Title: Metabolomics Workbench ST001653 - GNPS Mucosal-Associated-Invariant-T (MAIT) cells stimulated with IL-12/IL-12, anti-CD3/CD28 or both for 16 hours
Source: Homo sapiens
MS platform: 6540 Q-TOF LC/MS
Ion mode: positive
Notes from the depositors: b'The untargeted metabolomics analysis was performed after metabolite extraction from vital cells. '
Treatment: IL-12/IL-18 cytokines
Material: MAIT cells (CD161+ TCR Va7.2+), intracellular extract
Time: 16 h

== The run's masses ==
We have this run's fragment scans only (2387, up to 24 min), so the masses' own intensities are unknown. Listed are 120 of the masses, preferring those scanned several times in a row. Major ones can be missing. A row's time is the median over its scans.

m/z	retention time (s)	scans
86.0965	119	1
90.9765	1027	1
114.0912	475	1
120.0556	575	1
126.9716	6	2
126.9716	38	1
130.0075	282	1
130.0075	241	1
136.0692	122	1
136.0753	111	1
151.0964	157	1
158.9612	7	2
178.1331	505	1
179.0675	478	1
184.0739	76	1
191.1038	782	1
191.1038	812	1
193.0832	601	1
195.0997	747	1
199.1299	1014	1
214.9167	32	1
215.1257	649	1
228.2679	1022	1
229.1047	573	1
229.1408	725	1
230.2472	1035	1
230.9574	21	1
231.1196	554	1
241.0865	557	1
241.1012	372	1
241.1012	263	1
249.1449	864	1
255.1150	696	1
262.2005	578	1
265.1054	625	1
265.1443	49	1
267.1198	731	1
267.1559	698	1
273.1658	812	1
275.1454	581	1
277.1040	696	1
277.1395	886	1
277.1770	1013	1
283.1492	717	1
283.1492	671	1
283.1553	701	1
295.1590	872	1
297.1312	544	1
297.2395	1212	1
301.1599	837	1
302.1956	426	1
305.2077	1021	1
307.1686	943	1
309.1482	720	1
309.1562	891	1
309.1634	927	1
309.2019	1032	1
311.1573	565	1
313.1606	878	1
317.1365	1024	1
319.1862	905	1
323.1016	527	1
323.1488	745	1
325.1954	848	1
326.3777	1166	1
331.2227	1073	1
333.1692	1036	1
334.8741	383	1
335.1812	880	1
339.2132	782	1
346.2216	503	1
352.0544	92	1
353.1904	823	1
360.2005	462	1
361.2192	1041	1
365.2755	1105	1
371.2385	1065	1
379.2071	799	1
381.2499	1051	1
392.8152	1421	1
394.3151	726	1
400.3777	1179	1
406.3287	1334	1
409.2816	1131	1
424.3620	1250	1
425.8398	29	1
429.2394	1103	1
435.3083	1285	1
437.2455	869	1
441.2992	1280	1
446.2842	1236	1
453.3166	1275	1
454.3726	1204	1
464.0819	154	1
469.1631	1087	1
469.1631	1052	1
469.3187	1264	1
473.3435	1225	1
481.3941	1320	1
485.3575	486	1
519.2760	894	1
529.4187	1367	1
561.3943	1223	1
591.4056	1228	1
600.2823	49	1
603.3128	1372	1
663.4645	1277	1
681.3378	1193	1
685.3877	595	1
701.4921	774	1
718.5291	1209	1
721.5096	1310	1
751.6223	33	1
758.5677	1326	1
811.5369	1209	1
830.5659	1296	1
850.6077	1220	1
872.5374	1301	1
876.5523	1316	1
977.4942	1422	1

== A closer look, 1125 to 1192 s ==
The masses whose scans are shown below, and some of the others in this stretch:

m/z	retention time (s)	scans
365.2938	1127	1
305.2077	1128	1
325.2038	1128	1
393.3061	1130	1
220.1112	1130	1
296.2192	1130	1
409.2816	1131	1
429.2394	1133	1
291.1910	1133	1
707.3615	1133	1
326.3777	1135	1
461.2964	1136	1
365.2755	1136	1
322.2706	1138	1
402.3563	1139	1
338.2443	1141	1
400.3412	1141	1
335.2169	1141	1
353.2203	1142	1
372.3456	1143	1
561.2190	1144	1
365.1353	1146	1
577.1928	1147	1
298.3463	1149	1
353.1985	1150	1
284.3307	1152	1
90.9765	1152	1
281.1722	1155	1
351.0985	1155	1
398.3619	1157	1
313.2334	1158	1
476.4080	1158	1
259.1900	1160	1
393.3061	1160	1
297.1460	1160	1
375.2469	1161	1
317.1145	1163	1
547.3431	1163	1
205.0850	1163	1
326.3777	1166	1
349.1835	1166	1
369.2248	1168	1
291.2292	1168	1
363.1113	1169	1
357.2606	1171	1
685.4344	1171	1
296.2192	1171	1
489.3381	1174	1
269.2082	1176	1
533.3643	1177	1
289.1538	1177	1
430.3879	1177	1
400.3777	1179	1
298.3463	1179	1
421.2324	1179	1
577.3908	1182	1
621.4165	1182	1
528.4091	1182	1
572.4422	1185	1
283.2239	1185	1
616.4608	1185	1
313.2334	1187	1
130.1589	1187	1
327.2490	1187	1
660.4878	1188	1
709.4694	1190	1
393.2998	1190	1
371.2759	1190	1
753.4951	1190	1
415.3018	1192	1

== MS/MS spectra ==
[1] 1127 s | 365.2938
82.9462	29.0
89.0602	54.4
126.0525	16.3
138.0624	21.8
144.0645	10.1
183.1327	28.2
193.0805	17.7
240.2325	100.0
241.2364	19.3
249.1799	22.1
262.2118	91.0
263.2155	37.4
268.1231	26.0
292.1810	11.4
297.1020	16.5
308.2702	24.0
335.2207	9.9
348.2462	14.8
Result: Formula: undetermined. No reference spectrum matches.

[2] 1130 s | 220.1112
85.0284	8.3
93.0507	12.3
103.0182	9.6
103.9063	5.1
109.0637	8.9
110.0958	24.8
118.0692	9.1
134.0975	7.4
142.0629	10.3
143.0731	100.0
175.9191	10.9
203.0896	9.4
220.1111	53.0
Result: Ion C16H14N+, likely [M+H]+ of C16H13N; structure open.
Ranked candidates for C16H13N [M+H]+: 0.44 N-Phenyl-2-naphthylamine, c1ccc(Nc2ccc3ccccc3c2)cc1 | 0.27 N-Phenyl-1-naphthylamine, c1ccc(Nc2cccc3ccccc23)cc1 | 0.29 something else
Fragment ions: 220.1111: C16H14N+ (precursor) | 143.0731: C10H9N+•

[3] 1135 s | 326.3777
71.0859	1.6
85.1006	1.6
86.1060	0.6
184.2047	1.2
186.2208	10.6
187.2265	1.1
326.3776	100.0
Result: Didecyl-dimethylammonium, CCCCCCCCCC[N+](C)(C)CCCCCCCCCC or a close isomer (C22H48N, [M]+). Likely class: Organonitrogen compounds.
Fragment ions: 326.3776: C22H48N+ (precursor) | 186.2208: C12H28N+ | 184.2047: C12H26N+ | 85.1006: C6H13+ | 71.0859: C5H11+

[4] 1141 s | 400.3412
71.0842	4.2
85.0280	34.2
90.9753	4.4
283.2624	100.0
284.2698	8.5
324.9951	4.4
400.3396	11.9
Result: Composition C23H46NO4+; not identified further. A better scan would help confirm this.
Fragment ions: 400.3396: C23H46NO4+ (precursor) | 283.2624: C18H35O2+ | 85.0280: C4H5O2+

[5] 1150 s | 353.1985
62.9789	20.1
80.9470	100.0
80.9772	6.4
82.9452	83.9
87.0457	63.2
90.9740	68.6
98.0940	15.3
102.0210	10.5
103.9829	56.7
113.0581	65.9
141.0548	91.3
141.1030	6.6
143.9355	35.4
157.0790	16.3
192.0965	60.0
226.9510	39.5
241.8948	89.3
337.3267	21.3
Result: Formula: undetermined. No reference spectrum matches.

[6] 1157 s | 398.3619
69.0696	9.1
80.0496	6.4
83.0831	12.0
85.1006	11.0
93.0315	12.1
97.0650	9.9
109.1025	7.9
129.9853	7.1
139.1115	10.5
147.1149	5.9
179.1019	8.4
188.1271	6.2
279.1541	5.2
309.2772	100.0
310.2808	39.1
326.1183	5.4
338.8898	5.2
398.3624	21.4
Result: Best ion formula, uncertain: C24H48NO3+.
Fragment ions: 398.3624: C24H48NO3+ (precursor) | 309.2772: C20H37O2+ loss of C4H11NO | 188.1271: C9H18NO3+ | 139.1115: C9H15O+ | 97.0650: C6H9O+ | 85.1006: C6H13+ | 80.0496: C5H6N+ | 69.0696: C5H9+

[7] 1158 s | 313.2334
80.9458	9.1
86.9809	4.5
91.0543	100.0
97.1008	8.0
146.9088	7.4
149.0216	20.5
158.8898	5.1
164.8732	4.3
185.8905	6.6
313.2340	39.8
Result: Formula: undetermined. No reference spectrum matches.

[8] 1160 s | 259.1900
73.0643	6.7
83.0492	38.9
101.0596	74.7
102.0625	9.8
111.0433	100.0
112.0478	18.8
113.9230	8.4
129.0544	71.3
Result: Ion C14H27O4+, likely [M+H]+ of C14H26O4; structure open. Likely class: Fatty Acyls.
Ranked candidates for C14H26O4 [M+H]+: 0.25 Diisobutyl adipate, CC(C)COC(=O)CCCCC(=O)OCC(C)C | 0.14 dibutyladipate, CCCCOC(=O)CCCCC(=O)OCCCC | 0.61 something else
Fragment ions: 129.0544: C6H9O3+ | 111.0433: C6H7O2+ | 101.0596: C5H9O2+ | 83.0492: C5H7O+ | 73.0643: C4H9O+

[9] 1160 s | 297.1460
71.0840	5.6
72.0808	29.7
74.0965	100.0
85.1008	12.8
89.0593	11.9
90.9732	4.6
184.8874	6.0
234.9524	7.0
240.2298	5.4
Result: Comes out with scan 8, and together they fit one molecule, C14H26O4, as [M+H]+ there and [M+K]+ here. The ion is then C14H26KO4+.

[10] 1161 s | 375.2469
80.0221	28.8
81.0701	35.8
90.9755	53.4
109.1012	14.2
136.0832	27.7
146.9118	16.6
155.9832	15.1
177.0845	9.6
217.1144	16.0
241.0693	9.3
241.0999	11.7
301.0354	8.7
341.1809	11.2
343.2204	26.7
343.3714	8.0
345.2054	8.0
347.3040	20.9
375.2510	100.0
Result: Precursor loses CH4O to 343.2204. Formula: undetermined. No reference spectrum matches.

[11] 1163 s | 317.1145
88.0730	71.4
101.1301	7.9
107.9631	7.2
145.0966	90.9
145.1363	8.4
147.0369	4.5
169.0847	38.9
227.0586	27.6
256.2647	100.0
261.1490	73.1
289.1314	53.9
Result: Best ion formula, uncertain: C16H22KO4+. This ion alone may not settle the call.

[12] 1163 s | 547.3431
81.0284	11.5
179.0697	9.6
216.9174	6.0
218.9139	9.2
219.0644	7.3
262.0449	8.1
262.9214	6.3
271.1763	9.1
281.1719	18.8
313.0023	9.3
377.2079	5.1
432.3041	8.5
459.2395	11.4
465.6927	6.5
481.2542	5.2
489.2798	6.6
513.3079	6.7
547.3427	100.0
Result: Best ion formula, uncertain: C26H52NaO10+. This ion alone may not settle the call.

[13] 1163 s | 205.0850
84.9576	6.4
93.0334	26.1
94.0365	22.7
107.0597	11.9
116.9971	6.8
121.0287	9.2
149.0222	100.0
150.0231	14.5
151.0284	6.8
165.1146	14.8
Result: [M+H-H2O]+ of C12H14O4; best candidate, uncertain: Monobutyl phthalate, CCCCOC(=O)c1ccccc1C(=O)O. Likely class: Benzene and substituted derivatives. A better scan would help confirm this.
Ranked candidates for C12H14O4 [M+H-H2O]+: 0.65 Monobutyl phthalate, CCCCOC(=O)c1ccccc1C(=O)O | 0.35 something else
Fragment ions: 149.0222: C8H5O3+ loss of C4H8 | 121.0287: C7H5O2+ loss of C5H8O | 93.0334: C6H5O+

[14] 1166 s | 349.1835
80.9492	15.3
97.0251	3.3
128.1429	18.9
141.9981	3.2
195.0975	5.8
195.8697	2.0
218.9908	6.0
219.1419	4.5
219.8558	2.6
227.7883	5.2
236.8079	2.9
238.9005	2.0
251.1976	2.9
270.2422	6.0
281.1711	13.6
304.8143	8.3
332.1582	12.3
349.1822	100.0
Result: Precursor loses NH3 to 332.1582. Formula: undetermined. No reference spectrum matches.

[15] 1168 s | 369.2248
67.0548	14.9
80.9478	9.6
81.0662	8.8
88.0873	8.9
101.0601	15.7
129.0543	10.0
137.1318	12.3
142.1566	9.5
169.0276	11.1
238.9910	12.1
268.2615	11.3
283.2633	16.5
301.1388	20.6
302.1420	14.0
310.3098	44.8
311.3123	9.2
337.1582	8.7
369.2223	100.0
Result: Formula: undetermined. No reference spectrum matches.

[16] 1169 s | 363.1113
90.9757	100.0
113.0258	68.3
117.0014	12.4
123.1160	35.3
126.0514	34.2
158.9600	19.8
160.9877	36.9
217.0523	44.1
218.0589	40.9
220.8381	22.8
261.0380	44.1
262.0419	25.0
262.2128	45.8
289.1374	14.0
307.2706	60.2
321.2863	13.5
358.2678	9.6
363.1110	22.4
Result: Precursor loses C6H10O4 to 217.0523. Formula: undetermined. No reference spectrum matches.

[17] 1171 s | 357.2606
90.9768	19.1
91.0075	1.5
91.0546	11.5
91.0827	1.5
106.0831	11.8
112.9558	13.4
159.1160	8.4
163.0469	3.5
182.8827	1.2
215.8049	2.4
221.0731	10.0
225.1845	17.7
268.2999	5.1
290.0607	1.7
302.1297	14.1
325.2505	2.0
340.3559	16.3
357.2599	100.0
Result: Formula: undetermined. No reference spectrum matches.

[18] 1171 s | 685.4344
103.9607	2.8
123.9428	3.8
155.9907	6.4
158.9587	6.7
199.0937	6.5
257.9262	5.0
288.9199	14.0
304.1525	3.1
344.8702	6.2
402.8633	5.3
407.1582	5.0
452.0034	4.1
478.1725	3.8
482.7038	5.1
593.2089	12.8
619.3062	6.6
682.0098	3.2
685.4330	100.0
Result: Composition C42H63NaO4P+; not identified further. This ion alone may not settle the call.

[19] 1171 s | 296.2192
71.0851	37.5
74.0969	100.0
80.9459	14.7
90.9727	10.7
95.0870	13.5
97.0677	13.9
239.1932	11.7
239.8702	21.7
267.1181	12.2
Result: Formula: undetermined. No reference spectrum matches.

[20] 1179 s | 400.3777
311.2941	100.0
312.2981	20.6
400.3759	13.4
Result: Best ion formula, uncertain: C24H50NO3+. A better scan would help confirm this.
Ranked candidates for C24H50NO3 [M]+: 0.33 2-hydroxyethyl-dimethyl-(2-octadecanoyloxyethyl)azanium, CCCCCCCCCCCCCCCCCC(=O)OCC[N+](C)(C)CCO | 0.67 something else
Fragment ions: 400.3759: C24H50NO3+ (precursor) | 311.2941: C20H39O2+ loss of C4H11NO

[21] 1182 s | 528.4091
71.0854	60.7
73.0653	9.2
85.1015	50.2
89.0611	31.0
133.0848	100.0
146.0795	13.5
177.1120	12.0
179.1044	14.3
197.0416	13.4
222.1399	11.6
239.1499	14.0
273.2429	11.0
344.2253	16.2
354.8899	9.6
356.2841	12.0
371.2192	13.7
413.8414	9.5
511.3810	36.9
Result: [M+NH4]+ of C26H54O9; a weak lead is CCCCCCCCCCOCCOCCOCCOCCOCCOCCOCCOCCO or something close to it. Likely class: Organooxygen compounds.
Fragment ions: 511.3810: C26H55O9+ loss of NH3 | 273.2429: C16H33O3+ | 239.1499: C10H23O6+ | 222.1399: C17H18+• | 177.1120: C8H17O4+ | 133.0848: C6H13O3+ | 85.1015: C6H13+ | 73.0653: C4H9O+ | 71.0854: C5H11+

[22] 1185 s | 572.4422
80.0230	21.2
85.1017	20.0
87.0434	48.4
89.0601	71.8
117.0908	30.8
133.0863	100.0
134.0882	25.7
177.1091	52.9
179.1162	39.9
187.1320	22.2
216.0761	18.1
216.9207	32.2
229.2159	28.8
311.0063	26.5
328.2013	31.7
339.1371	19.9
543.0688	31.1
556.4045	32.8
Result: Formula: undetermined. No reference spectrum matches.

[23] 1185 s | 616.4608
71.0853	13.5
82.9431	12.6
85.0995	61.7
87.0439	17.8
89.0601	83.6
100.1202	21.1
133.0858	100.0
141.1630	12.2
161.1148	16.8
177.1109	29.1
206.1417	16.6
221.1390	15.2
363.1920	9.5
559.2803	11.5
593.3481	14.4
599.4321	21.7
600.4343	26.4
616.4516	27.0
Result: Best ion formula, uncertain: C30H66NO11+.
Fragment ions: 600.4343: C29H62NO11+ loss of CH4 | 221.1390: C10H21O5+ | 177.1109: C8H17O4+ | 141.1630: C10H21+ | 133.0858: C6H13O3+ | 89.0601: C4H9O2+ | 87.0439: C4H7O2+ | 71.0853: C5H11+

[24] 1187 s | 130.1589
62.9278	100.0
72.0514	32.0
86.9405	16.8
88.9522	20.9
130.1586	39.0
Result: Best ion formula, uncertain: C8H20N+. Some main peaks are unassigned, so the spectrum may be mixed.

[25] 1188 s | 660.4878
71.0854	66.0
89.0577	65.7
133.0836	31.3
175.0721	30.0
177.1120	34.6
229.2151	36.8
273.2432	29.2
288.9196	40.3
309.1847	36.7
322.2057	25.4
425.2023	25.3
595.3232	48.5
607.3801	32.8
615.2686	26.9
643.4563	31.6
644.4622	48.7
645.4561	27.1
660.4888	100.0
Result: Best ion formula, uncertain: C32H70NO12+. Some main peaks are unassigned, so the spectrum may be mixed.

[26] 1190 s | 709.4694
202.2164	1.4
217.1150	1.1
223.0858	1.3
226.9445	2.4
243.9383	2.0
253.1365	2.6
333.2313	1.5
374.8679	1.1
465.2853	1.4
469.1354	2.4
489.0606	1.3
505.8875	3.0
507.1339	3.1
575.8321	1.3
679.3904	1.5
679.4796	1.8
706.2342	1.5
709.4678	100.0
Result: Best ion formula, uncertain: C34H70NaO13+. This ion alone may not settle the call.

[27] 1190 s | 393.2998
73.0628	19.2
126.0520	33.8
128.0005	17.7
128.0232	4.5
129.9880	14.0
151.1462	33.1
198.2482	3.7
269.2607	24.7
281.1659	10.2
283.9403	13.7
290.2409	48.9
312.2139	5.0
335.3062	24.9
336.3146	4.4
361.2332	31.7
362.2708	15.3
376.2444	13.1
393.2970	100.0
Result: Best ion formula, uncertain: C24H41O4+. A better scan would help confirm this. Some main peaks are unassigned, so the spectrum may be mixed.

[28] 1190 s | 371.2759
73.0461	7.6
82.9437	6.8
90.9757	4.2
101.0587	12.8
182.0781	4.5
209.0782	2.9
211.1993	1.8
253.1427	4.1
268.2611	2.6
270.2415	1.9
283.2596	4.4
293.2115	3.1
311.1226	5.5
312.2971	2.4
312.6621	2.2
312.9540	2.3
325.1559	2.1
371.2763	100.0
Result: Best ion formula, uncertain: C19H40NaO5+. This ion alone may not settle the call.

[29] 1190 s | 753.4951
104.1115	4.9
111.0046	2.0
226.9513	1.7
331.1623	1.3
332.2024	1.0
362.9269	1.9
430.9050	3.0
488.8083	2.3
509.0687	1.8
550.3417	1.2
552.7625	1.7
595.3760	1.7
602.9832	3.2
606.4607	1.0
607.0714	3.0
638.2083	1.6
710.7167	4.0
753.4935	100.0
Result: Best ion formula, uncertain: C36H74NaO14+. This ion alone may not settle the call.

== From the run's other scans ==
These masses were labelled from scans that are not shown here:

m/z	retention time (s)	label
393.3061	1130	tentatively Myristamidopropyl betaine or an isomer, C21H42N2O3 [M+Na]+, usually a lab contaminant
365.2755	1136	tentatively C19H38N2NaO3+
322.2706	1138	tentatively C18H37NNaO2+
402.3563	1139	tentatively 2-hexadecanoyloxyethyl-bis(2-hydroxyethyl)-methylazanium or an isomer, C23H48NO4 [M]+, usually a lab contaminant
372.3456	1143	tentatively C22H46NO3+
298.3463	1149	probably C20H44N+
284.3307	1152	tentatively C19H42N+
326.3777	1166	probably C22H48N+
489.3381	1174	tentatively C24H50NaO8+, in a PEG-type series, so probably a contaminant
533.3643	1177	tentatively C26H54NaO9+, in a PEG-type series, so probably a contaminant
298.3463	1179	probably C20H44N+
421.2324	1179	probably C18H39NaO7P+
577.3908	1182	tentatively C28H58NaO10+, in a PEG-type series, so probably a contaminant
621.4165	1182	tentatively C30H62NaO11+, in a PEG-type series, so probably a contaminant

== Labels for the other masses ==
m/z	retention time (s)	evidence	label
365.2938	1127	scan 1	not assigned
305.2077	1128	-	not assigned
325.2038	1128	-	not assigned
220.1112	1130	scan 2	probably C16H13N [M+H]+
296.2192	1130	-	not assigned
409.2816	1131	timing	probably [M+K]+ of the molecule that gives 393.3061 (tentatively Myristamidopropyl betaine or an isomer), usually a lab contaminant
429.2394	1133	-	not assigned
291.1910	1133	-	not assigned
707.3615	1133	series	likely a PEG-type polymer or detergent, one of a series 44.026 Da apart in neutral mass
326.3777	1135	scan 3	Didecyl-dimethylammonium or an isomer, C22H48N [M]+, usually a lab contaminant
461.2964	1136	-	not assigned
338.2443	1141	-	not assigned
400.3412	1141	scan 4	probably C23H46NO4+
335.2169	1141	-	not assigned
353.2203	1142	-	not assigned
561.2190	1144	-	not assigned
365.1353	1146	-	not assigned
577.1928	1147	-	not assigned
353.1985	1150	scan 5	not assigned
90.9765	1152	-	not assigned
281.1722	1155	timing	probably [M+Na]+ of the molecule that gives 259.1900 (C14H26O4)
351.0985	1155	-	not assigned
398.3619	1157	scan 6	tentatively C24H48NO3+
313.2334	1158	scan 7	not assigned
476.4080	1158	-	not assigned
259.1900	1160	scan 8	probably C14H26O4 [M+H]+
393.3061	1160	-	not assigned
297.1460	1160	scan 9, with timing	probably [M+K]+ of the molecule that gives 259.1900 (C14H26O4)
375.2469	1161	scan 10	not assigned
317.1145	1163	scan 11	tentatively C16H22KO4+
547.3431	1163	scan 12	tentatively C26H52NaO10+
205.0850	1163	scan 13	tentatively Monobutyl phthalate, C12H14O4 [M+H-H2O]+, usually a lab contaminant
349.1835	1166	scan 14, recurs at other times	not assigned (perhaps background, or a peak's tail)
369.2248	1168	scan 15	not assigned
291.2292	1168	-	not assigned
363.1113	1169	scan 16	not assigned
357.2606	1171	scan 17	not assigned
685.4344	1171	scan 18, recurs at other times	probably C42H63NaO4P+ (perhaps background, or a peak's tail)
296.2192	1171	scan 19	not assigned
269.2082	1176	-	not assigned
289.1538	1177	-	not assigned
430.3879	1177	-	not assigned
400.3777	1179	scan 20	tentatively C24H50NO3+
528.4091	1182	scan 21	tentatively CCCCCCCCCCOCCOCCOCCOCCOCCOCCOCCOCCO or an isomer, C26H54O9 [M+NH4]+, usually a lab contaminant
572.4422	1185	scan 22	not assigned
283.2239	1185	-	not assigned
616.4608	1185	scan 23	tentatively C30H66NO11+
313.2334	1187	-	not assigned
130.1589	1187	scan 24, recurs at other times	tentatively C8H20N+ (the spectrum may be mixed) (perhaps background, or a peak's tail)
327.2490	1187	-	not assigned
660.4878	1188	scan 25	tentatively C32H70NO12+ (the spectrum may be mixed)
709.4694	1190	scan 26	tentatively C34H70NaO13+
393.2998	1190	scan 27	tentatively C24H41O4+ (the spectrum may be mixed)
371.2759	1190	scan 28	tentatively C19H40NaO5+
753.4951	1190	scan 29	tentatively C36H74NaO14+
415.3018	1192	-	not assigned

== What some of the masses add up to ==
- At 1130 s, 2 masses probably come from one molecule, tentatively Myristamidopropyl betaine or an isomer (C21H42N2O3), usually a lab contaminant: 393.3061 [M+Na]+ and 409.2816 [M+K]+.
- At 1160 s, 3 masses probably come from one molecule, C14H26O4: 259.1900 [M+H]+, 281.1722 [M+Na]+ and 297.1460 [M+K]+.